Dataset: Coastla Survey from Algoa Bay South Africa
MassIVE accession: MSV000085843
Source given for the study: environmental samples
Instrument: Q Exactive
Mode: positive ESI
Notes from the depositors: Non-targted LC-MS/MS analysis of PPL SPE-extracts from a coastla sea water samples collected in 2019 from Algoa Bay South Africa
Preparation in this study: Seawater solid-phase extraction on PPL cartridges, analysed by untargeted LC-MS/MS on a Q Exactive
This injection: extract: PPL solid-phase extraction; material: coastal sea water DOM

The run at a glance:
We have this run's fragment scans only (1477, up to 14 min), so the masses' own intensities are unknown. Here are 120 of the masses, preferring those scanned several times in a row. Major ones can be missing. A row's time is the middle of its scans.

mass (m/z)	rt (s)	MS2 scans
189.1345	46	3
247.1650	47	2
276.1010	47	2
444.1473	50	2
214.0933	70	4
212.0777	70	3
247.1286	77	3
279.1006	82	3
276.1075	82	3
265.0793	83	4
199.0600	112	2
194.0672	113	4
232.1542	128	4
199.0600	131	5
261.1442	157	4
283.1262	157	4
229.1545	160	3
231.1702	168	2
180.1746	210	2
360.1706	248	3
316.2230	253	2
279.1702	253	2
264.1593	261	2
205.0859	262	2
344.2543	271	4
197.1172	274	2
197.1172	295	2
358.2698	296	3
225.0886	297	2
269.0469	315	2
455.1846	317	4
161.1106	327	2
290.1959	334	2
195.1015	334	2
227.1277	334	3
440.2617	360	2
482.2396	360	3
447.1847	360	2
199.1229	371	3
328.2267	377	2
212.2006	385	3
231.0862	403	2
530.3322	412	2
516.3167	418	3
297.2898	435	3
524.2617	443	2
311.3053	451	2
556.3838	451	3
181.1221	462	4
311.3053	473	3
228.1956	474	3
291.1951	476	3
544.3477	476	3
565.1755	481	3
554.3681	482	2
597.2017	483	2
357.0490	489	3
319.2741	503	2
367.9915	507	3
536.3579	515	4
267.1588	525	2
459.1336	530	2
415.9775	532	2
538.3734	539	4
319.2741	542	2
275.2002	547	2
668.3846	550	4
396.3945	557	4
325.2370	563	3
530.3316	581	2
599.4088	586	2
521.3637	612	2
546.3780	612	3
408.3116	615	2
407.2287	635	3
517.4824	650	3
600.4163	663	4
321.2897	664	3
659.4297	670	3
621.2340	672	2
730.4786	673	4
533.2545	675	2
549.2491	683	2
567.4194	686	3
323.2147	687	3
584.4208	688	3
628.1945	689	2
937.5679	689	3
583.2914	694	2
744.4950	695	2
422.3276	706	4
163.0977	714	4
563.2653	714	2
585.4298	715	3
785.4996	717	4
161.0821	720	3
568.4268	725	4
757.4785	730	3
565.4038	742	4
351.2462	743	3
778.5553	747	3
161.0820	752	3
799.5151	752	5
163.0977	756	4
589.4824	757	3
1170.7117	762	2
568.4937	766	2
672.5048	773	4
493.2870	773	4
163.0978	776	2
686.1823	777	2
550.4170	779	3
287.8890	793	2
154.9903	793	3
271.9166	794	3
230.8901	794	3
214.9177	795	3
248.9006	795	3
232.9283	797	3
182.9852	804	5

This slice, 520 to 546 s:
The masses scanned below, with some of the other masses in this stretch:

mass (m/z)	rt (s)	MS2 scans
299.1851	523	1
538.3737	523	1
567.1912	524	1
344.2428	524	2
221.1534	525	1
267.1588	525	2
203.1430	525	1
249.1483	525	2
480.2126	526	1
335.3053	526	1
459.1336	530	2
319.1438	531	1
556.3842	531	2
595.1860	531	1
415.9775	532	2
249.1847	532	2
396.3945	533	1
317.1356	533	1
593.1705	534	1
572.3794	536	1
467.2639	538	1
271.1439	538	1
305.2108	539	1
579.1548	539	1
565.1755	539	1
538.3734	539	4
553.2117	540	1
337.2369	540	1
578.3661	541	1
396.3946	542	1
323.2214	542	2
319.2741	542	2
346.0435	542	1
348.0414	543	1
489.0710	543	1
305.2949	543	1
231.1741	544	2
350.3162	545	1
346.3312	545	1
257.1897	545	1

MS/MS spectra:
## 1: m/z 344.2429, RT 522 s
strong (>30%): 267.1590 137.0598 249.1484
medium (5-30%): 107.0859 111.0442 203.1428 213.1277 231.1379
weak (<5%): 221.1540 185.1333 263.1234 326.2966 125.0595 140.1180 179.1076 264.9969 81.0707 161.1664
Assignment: C18H34NO5+; most likely C18H30O5 as [M+NH4]+. No structure assigned.
Peaks:
- m/z 267.1590 C15H23O4+
- m/z 249.1484 C15H21O3+
- m/z 231.1379 C15H19O2+
- m/z 213.1277 C15H17O+
- m/z 185.1333 C14H17+
- m/z 137.0598 C8H9O2+
- m/z 111.0442 C6H7O2+
- m/z 107.0859 C8H11+

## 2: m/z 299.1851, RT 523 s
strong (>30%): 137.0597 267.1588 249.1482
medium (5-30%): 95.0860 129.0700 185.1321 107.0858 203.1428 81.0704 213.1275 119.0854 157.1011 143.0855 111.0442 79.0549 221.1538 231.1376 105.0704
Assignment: C16H27O5+; most likely C16H26O5 as [M+H]+. No structure assigned.
Peaks:
- m/z 267.1588 C15H23O4+ (CH4O lost)
- m/z 249.1482 C15H21O3+
- m/z 231.1376 C15H19O2+
- m/z 221.1538 C14H21O2+ (C2H6O3 lost)
- m/z 213.1275 C15H17O+
- m/z 203.1428 C14H19O+
- m/z 185.1321 C14H17+
- m/z 157.1011 C12H13+
- m/z 143.0855 C11H11+
- m/z 137.0597 C8H9O2+
- m/z 129.0700 C10H9+
- m/z 119.0854 C9H11+
- m/z 111.0442 C6H7O2+
- m/z 107.0858 C8H11+
- m/z 105.0704 C8H9+
- m/z 95.0860 C7H11+
- m/z 81.0704 C6H9+
- m/z 79.0549 C6H7+
Ranked candidates for C16H26O5 [M+H]+:
- 9-(2-methoxy-3,4-dimethyl-5-oxofuran-2-yl)nonanoic acid, COC1(CCCCCCCCC(=O)O)OC(=O)C(C)=C1C (in silico) (0.13)
- other (0.87)

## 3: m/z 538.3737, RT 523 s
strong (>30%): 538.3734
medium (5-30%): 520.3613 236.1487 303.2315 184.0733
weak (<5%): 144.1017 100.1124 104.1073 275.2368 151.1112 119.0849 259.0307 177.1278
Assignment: Best ion formula, uncertain: C30H52NO7+.
Peaks:
- m/z 538.3734 precursor
- m/z 303.2315 C20H31O2+
- m/z 275.2368 C19H31O+
- m/z 236.1487 C10H22NO5+
- m/z 177.1278 C12H17O+
- m/z 151.1112 C10H15O+
- m/z 144.1017 C7H14NO2+
- m/z 119.0849 C9H11+
- m/z 104.1073 C5H14NO+
- m/z 100.1124 C6H14N+

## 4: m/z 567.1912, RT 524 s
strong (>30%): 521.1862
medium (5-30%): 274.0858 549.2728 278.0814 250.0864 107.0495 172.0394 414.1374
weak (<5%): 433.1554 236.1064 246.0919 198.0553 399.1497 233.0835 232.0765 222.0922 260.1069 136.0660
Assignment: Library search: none. Ranked ion formulas (unconfirmed): C36H27N2O5+ 0.69. Top candidate: [M+H]+ of C36H26N2O5. Under C36H27N2O5+: fragments: 521.1862 C35H25N2O3+, 433.1554 C28H21N2O3+, 278.0814 C17H12NO3+, 274.0858 C18H12NO2+, 250.0864 C16H12NO2+, 172.0394 C10H6NO2+, 107.0495 C7H7O+. Losses from the precursor: CH2O2 to 521.1862.

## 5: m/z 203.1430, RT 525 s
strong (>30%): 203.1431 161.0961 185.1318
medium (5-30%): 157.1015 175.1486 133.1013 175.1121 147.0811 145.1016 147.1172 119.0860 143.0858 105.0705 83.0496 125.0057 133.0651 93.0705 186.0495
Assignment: Ion formula C14H19O+; adduct and structure open.
Peaks:
- m/z 203.1431 precursor
- m/z 185.1318 C14H17+ (H2O lost)
- m/z 175.1486 C13H19+ (CO lost)
- m/z 175.1121 C12H15O+ (C2H4 lost)
- m/z 161.0961 C11H13O+ (C3H6 lost)
- m/z 157.1015 C12H13+ (C2H6O lost)
- m/z 147.1172 C11H15+ (C3H4O lost)
- m/z 147.0811 C10H11O+ (C4H8 lost)
- m/z 145.1016 C11H13+ (C3H6O lost)
- m/z 143.0858 C11H11+ (C3H8O lost)
- m/z 133.1013 C10H13+ (C4H6O lost)
- m/z 133.0651 C9H9O+ (C5H10 lost)
- m/z 119.0860 C9H11+ (C5H8O lost)
- m/z 105.0705 C8H9+ (C6H10O lost)
- m/z 93.0705 C7H9+
- m/z 83.0496 C5H7O+

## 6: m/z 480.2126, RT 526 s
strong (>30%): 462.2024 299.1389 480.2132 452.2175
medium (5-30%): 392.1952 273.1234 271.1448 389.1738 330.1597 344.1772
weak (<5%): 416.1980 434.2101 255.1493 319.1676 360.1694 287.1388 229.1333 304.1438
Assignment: C26H30N3O6+; most likely C26H29N3O6 as [M+H]+. No structure assigned. Class: Tetrapyrroles and derivatives.
Peaks:
- m/z 480.2132 precursor
- m/z 462.2024 C26H28N3O5+ (H2O lost)
- m/z 452.2175 C25H30N3O5+ (CO lost)
- m/z 416.1980 C25H26N3O3+ (CH2O2 + H2O lost)
- m/z 389.1738 C23H23N3O3+•
- m/z 330.1597 C21H20N3O+
- m/z 299.1389 C17H19N2O3+
- m/z 273.1234 C15H17N2O3+
- m/z 271.1448 C16H19N2O2+
- m/z 255.1493 C16H19N2O+
Ranked candidates for C26H29N3O6 [M+H]+:
- C=CC1=C(C)C(=Cc2[nH]c(Cc3[nH]c(C=O)c(C)c3CCC(=O)O)c(CCC(=O)O)c2C)NC1=O (0.12)
- C=CC1=C(C)C(=O)NC1=Cc1[nH]c(Cc2[nH]c(C=O)c(C)c2CCC(=O)O)c(CCC(=O)O)c1C (0.06)
- other (0.82)

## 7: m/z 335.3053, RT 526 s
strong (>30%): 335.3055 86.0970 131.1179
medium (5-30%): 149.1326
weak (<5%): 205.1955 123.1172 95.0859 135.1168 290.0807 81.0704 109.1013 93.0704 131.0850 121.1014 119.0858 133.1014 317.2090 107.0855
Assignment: Best ion formula, uncertain: C21H39N2O+.
Peaks:
- m/z 335.3055 precursor
- m/z 205.1955 C15H25+
- m/z 149.1326 C11H17+
- m/z 135.1168 C10H15+
- m/z 131.1179 C6H15N2O+
- m/z 123.1172 C9H15+
- m/z 95.0859 C7H11+
- m/z 86.0970 C5H12N+

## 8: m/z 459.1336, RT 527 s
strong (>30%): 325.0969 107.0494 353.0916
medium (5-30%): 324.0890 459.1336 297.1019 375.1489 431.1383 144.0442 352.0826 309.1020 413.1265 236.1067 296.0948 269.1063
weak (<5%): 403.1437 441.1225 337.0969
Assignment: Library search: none. Ranked ion formulas (unconfirmed): C21H23N4O6S+ 0.16. Small ions: 144.0442 C9H6NO+, 107.0494 C7H7O+.

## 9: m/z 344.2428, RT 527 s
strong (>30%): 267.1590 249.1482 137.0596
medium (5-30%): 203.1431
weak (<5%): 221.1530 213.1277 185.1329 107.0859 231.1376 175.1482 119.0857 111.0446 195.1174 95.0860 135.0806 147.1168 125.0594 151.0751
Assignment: C18H34NO5+; most likely C18H30O5 as [M+NH4]+. No structure assigned.
Peaks:
- m/z 267.1590 C15H23O4+
- m/z 249.1482 C15H21O3+
- m/z 213.1277 C15H17O+
- m/z 185.1329 C14H17+
- m/z 137.0596 C8H9O2+
- m/z 107.0859 C8H11+

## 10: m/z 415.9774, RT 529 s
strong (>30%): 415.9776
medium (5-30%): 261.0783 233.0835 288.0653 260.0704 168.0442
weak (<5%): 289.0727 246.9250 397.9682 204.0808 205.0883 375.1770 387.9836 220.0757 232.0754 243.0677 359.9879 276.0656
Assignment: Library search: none. Ranked ion formulas (unconfirmed): C18H11BrNO6+ 0.09. Losses from the precursor: H2O to 397.9682.

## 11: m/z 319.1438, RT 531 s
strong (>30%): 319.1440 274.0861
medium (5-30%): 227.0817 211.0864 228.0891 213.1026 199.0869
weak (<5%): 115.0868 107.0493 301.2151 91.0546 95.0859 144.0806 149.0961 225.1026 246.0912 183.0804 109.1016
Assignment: C20H19N2O2+; most likely C20H18N2O2 as [M+H]+. No structure assigned.
Peaks:
- m/z 319.1440 precursor
- m/z 274.0861 C18H12NO2+ (C2H7N lost)
- m/z 246.0912 C17H12NO+ (C3H7NO lost)
- m/z 228.0891 C13H12N2O2+•
- m/z 227.0817 C13H11N2O2+ (C7H8 lost)
- m/z 225.1026 C14H13N2O+ (C6H6O lost)
- m/z 213.1026 C13H13N2O+
- m/z 211.0864 C13H11N2O+
- m/z 199.0869 C12H11N2O+
- m/z 183.0804 C13H11O+
- m/z 149.0961 C10H13O+
- m/z 144.0806 C10H10N+
- m/z 115.0868 C5H11N2O+
- m/z 109.1016 C8H13+
- m/z 107.0493 C7H7O+
- m/z 95.0859 C7H11+
- m/z 91.0546 C7H7+

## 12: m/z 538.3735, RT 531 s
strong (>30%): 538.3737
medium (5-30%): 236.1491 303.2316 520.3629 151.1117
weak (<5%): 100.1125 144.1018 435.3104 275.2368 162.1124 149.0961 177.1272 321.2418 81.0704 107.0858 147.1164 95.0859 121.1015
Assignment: Best ion formula, uncertain: C30H52NO7+.
Peaks:
- m/z 538.3737 precursor
- m/z 520.3629 C30H50NO6+ (H2O lost)
- m/z 435.3104 C26H43O5+
- m/z 321.2418 C20H33O3+
- m/z 303.2316 C20H31O2+
- m/z 275.2368 C19H31O+
- m/z 236.1491 C10H22NO5+
- m/z 177.1272 C12H17O+
- m/z 162.1124 C7H16NO3+
- m/z 151.1117 C10H15O+
- m/z 149.0961 C10H13O+
- m/z 147.1164 C11H15+
- m/z 144.1018 C7H14NO2+
- m/z 121.1015 C9H13+
- m/z 107.0858 C8H11+
- m/z 100.1125 C6H14N+
- m/z 95.0859 C7H11+
- m/z 81.0704 C6H9+

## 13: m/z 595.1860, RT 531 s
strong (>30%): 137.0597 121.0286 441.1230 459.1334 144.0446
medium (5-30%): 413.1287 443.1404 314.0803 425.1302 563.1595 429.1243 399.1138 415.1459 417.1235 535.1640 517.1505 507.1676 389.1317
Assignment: C37H27N2O6+; most likely C37H26N2O6 as [M+H]+. No structure assigned. Class: Indoles and derivatives.
Peaks:
- m/z 563.1595 C36H23N2O5+ (CH4O lost)
- m/z 535.1640 C35H23N2O4+ (C2H4O2 lost)
- m/z 459.1334 C29H19N2O4+
- m/z 443.1404 C29H19N2O3+
- m/z 441.1230 C29H17N2O3+
- m/z 429.1243 C28H17N2O3+
- m/z 425.1302 C29H17N2O2+
- m/z 417.1235 C27H17N2O3+
- m/z 415.1459 C28H19N2O2+
- m/z 413.1287 C28H17N2O2+
- m/z 399.1138 C27H15N2O2+
- m/z 389.1317 C31H17+
- m/z 144.0446 C9H6NO+
- m/z 137.0597 C8H9O2+
- m/z 121.0286 C7H5O2+

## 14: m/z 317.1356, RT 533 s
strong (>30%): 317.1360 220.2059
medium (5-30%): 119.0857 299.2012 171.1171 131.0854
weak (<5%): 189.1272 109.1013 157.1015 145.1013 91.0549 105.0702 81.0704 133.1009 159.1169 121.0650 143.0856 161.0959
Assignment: Best ion formula, uncertain: C16H22NaO5+. Another ion of the same compound would help confirm this.
Peaks:
- m/z 317.1360 precursor
- m/z 189.1272 C13H17O+
- m/z 171.1171 C13H15+
- m/z 161.0959 C11H13O+
- m/z 159.1169 C12H15+
- m/z 157.1015 C12H13+
- m/z 145.1013 C11H13+
- m/z 143.0856 C11H11+
- m/z 133.1009 C10H13+
- m/z 131.0854 C10H11+
- m/z 121.0650 C8H9O+
- m/z 119.0857 C9H11+
- m/z 109.1013 C8H13+
- m/z 105.0702 C8H9+
- m/z 91.0549 C7H7+
- m/z 81.0704 C6H9+

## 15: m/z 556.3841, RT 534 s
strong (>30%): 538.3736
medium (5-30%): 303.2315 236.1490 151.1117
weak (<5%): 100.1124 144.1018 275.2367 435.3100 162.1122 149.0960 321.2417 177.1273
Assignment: Best ion formula, uncertain: C30H54NO8+.
Peaks:
- m/z 538.3736 C30H52NO7+ (H2O lost)
- m/z 303.2315 C20H31O2+
- m/z 236.1490 C10H22NO5+
- m/z 151.1117 C10H15O+

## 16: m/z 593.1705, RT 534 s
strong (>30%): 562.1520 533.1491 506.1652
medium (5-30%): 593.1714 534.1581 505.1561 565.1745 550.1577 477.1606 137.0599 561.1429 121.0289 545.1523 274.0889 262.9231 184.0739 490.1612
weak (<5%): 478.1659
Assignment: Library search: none. No confident formula. Losses from the precursor: C2H4O2 to 533.1491. Small ions: 137.0599 C8H9O2+.

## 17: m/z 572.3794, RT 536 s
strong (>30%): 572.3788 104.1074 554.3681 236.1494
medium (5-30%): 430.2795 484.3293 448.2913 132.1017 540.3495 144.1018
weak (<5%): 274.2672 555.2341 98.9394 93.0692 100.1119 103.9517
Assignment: Formula only (level 4): C30H53NO9, [M+H]+.
Peaks:
- m/z 572.3788 precursor
- m/z 554.3681 C30H52NO8+ (H2O lost)
- m/z 448.2913 C22H42NO8+
- m/z 430.2795 C22H40NO7+
- m/z 236.1494 C10H22NO5+
- m/z 144.1018 C7H14NO2+
- m/z 132.1017 C6H14NO2+
- m/z 104.1074 C5H14NO+
- m/z 100.1119 C6H14N+
- m/z 93.0692 C7H9+

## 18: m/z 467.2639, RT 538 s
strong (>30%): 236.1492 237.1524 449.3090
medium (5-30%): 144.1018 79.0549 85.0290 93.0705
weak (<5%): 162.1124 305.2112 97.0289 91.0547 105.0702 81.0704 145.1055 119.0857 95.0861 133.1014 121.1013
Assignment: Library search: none. No confident formula. Small ions: 144.1018 C7H14NO2+, 93.0705 C7H9+, 85.0290 C4H5O2+, 79.0549 C6H7+.

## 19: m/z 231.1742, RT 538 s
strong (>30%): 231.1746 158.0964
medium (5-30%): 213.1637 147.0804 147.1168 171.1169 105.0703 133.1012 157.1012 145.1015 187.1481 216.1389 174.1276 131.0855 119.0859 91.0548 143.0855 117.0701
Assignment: Ion formula C16H23O+; adduct and structure open.
Peaks:
- m/z 231.1746 precursor
- m/z 213.1637 C16H21+ (H2O lost)
- m/z 187.1481 C14H19+ (C2H4O lost)
- m/z 171.1169 C13H15+ (C3H8O lost)
- m/z 157.1012 C12H13+ (C4H10O lost)
- m/z 147.1168 C11H15+ (C5H8O lost)
- m/z 147.0804 C10H11O+ (C6H12 lost)
- m/z 145.1015 C11H13+ (C5H10O lost)
- m/z 143.0855 C11H11+ (C5H12O lost)
- m/z 133.1012 C10H13+ (C6H10O lost)
- m/z 131.0855 C10H11+
- m/z 119.0859 C9H11+
- m/z 117.0701 C9H9+
- m/z 105.0703 C8H9+
- m/z 91.0548 C7H7+

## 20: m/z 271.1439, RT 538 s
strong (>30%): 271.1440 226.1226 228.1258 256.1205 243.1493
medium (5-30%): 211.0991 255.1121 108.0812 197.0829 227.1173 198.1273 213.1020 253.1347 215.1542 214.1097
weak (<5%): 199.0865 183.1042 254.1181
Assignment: C16H19N2O2+; most likely C16H18N2O2 as [M+H]+. No structure assigned.
Peaks:
- m/z 271.1440 precursor
- m/z 256.1205 C15H16N2O2+•
- m/z 255.1121 C15H15N2O2+ (CH4 lost)
- m/z 254.1181 C16H16NO2+ (NH3 lost)
- m/z 253.1347 C16H17N2O+ (H2O lost)
- m/z 243.1493 C15H19N2O+ (CO lost)
- m/z 228.1258 C14H16N2O+•
- m/z 227.1173 C14H15N2O+ (C2H4O lost)
- m/z 226.1226 C15H16NO+ (CH3NO lost)
- m/z 215.1542 C14H19N2+ (C2O2 lost)
- m/z 213.1020 C13H13N2O+ (C3H6O lost)
- m/z 211.0991 C14H13NO+•
- m/z 199.0865 C12H11N2O+ (C4H8O lost)
- m/z 198.1273 C14H16N+ (C2H3NO2 lost)
- m/z 197.0829 C13H11NO+•
- m/z 108.0812 C7H10N+

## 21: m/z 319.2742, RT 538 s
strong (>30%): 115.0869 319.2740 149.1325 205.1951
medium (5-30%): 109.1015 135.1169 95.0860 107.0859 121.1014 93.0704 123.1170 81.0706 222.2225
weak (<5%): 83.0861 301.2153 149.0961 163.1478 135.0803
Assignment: C20H35N2O+; most likely C20H34N2O as [M+H]+. No structure assigned.
Peaks:
- m/z 319.2740 precursor
- m/z 222.2225 C15H28N+ (C5H7NO lost)
- m/z 205.1951 C15H25+
- m/z 149.1325 C11H17+
- m/z 135.1169 C10H15+
- m/z 123.1170 C9H15+
- m/z 121.1014 C9H13+
- m/z 115.0869 C5H11N2O+
- m/z 109.1015 C8H13+
- m/z 107.0859 C8H11+
- m/z 95.0860 C7H11+
- m/z 93.0704 C7H9+
- m/z 81.0706 C6H9+
Ranked candidates for C20H34N2O [M+H]+:
- CC(C)=CCCC(C)=CCCC(C)=CCNC(=O)C1CCCN1 (in silico) (0.12)
- C=C1CCCC2(C)CCC(C(C)C)C(NC(=O)C3CCCN3)C12 (in silico) (0.04)
- other (0.84)

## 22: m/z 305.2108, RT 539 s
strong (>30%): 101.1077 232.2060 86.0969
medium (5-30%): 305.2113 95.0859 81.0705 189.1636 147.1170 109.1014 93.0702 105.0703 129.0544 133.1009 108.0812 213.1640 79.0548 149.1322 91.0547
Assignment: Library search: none. No confident formula. Small ions: 149.1322 C11H17+, 147.1170 C11H15+, 133.1009 C10H13+, 129.0544 C6H9O3+, 109.1014 C8H13+, 105.0703 C8H9+, 101.1077 C5H13N2+, 95.0859 C7H11+, 93.0702 C7H9+, 91.0547 C7H7+, 86.0969 C5H12N+, 81.0705 C6H9+, 79.0548 C6H7+.

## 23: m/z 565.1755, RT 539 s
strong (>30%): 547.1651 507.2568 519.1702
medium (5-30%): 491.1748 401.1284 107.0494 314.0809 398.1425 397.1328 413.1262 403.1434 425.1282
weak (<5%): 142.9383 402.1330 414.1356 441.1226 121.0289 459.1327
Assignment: C36H25N2O5+; most likely C36H24N2O5 as [M+H]+. No structure assigned.
Peaks:
- m/z 547.1651 C36H23N2O4+ (H2O lost)
- m/z 519.1702 C35H23N2O3+ (CH2O2 lost)
- m/z 491.1748 C34H23N2O2+ (C2H2O3 lost)
- m/z 425.1282 C29H17N2O2+
- m/z 403.1434 C27H19N2O2+
- m/z 401.1284 C27H17N2O2+
- m/z 397.1328 C28H17N2O+
- m/z 314.0809 C20H12NO3+
- m/z 107.0494 C7H7O+
Ranked candidates for C36H24N2O5 [M+H]+:
- O=C1C(=Cc2ccc(O)cc2)c2[nH]c3ccccc3c2C1=C1C(=O)C(O)(Cc2ccc(O)cc2)c2[nH]c3ccccc3c21 (0.24)
- O=C1C(=Cc2ccc(O)cc2)c2[nH]c3ccccc3c2C1=C1C(=O)C(O)(C(O)c2ccccc2)c2[nH]c3ccccc3c21 (in silico) (0.06)
- other (0.70)

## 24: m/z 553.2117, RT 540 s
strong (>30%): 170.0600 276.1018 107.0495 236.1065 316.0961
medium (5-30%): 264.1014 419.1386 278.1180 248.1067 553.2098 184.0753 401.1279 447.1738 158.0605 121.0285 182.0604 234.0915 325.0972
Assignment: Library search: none. Ranked ion formulas (unconfirmed): C36H29N2O4+ 0.40. Small ions: 107.0495 C7H7O+.

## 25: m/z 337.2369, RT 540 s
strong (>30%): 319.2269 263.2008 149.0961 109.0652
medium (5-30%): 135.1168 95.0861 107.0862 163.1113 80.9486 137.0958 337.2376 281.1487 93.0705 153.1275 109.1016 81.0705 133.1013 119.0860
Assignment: Ion formula C20H33O4+; adduct and structure open.
Peaks:
- m/z 337.2376 precursor
- m/z 319.2269 C20H31O3+ (H2O lost)
- m/z 263.2008 C17H27O2+ (C3H6O2 lost)
- m/z 163.1113 C11H15O+
- m/z 153.1275 C10H17O+
- m/z 149.0961 C10H13O+
- m/z 137.0958 C9H13O+
- m/z 135.1168 C10H15+
- m/z 133.1013 C10H13+
- m/z 119.0860 C9H11+
- m/z 109.1016 C8H13+
- m/z 109.0652 C7H9O+
- m/z 107.0862 C8H11+
- m/z 95.0861 C7H11+
- m/z 93.0705 C7H9+
- m/z 81.0705 C6H9+

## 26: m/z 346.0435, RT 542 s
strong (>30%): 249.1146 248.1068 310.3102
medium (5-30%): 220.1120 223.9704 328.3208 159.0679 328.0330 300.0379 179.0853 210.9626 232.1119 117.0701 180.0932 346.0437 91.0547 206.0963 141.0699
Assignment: C17H17BrNO2+; most likely C17H16BrNO2 as [M+H]+. No structure assigned.
Peaks:
- m/z 346.0437 precursor
- m/z 328.0330 C17H15BrNO+ (H2O lost)
- m/z 300.0379 C16H15BrN+ (CH2O2 lost)
- m/z 249.1146 C17H15NO+•
- m/z 248.1068 C17H14NO+
- m/z 232.1119 C17H14N+
- m/z 223.9704 C9H7BrNO+
- m/z 220.1120 C16H14N+
- m/z 210.9626 C8H6BrNO+•
- m/z 206.0963 C15H12N+
- m/z 179.0853 C14H11+
- m/z 159.0679 C10H9NO+•
- m/z 141.0699 C11H9+
- m/z 117.0701 C9H9+
- m/z 91.0547 C7H7+

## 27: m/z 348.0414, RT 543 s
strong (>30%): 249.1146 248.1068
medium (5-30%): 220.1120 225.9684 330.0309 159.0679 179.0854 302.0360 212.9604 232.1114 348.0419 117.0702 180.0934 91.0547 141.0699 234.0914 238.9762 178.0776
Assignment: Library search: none. No confident formula. Losses from the precursor: H2O to 330.0309, CH2O2 to 302.0360. Small ions: 141.0699 C11H9+, 117.0702 C9H9+, 91.0547 C7H7+.

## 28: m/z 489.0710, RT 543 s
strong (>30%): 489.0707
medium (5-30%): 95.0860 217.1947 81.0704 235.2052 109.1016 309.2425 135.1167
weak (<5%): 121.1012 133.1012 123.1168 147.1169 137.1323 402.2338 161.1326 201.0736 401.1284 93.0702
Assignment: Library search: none. No confident formula. Small ions: 161.1326 C12H17+, 147.1169 C11H15+, 137.1323 C10H17+, 135.1167 C10H15+, 133.1012 C10H13+, 123.1168 C9H15+, 121.1012 C9H13+, 109.1016 C8H13+, 95.0860 C7H11+, 93.0702 C7H9+, 81.0704 C6H9+.

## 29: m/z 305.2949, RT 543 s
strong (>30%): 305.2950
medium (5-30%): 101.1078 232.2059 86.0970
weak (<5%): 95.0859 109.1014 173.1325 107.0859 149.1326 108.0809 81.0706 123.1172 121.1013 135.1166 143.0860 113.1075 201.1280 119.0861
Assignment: Best ion formula, uncertain: C20H37N2+.
Peaks:
- m/z 305.2950 precursor
- m/z 232.2059 C16H26N+ (C4H11N lost)
- m/z 149.1326 C11H17+
- m/z 143.0860 C11H11+
- m/z 135.1166 C10H15+
- m/z 123.1172 C9H15+
- m/z 121.1013 C9H13+
- m/z 119.0861 C9H11+
- m/z 113.1075 C6H13N2+
- m/z 109.1014 C8H13+
- m/z 108.0809 C7H10N+
- m/z 107.0859 C8H11+
- m/z 101.1078 C5H13N2+
- m/z 95.0859 C7H11+
- m/z 86.0970 C5H12N+
- m/z 81.0706 C6H9+

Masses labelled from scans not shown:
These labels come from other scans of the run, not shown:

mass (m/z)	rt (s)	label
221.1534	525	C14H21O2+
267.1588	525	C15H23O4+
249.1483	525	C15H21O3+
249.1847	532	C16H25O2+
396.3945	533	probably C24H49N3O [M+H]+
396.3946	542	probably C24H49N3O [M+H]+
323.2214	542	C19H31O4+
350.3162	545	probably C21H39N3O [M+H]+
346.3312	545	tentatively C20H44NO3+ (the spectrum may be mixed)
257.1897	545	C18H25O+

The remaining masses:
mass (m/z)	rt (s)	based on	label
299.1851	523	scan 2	probably C16H26O5 [M+H]+
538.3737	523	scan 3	tentatively C30H52NO7+
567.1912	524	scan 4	unlabelled
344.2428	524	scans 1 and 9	probably C18H30O5 [M+NH4]+
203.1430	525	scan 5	C14H19O+
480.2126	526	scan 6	probably C26H29N3O6 [M+H]+
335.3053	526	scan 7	tentatively C21H39N2O+
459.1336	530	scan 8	unlabelled
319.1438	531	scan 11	probably C20H18N2O2 [M+H]+
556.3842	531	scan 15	tentatively C30H54NO8+
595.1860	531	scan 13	probably C37H26N2O6 [M+H]+
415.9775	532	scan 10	unlabelled
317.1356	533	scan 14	tentatively C16H22NaO5+
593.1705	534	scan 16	unlabelled
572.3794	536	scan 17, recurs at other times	probably C30H53NO9 [M+H]+ (perhaps background, or a peak's tail)
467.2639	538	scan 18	unlabelled
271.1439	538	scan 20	probably C16H18N2O2 [M+H]+
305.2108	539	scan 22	unlabelled
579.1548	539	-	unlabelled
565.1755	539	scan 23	probably C36H24N2O5 [M+H]+
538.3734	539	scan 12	tentatively C30H52NO7+
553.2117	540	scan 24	unlabelled
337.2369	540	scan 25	C20H33O4+
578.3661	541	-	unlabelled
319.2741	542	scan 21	probably C20H34N2O [M+H]+
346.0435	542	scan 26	probably C17H16BrNO2 [M+H]+
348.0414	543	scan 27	unlabelled
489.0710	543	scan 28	unlabelled
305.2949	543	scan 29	tentatively C20H37N2+
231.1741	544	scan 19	C16H23O+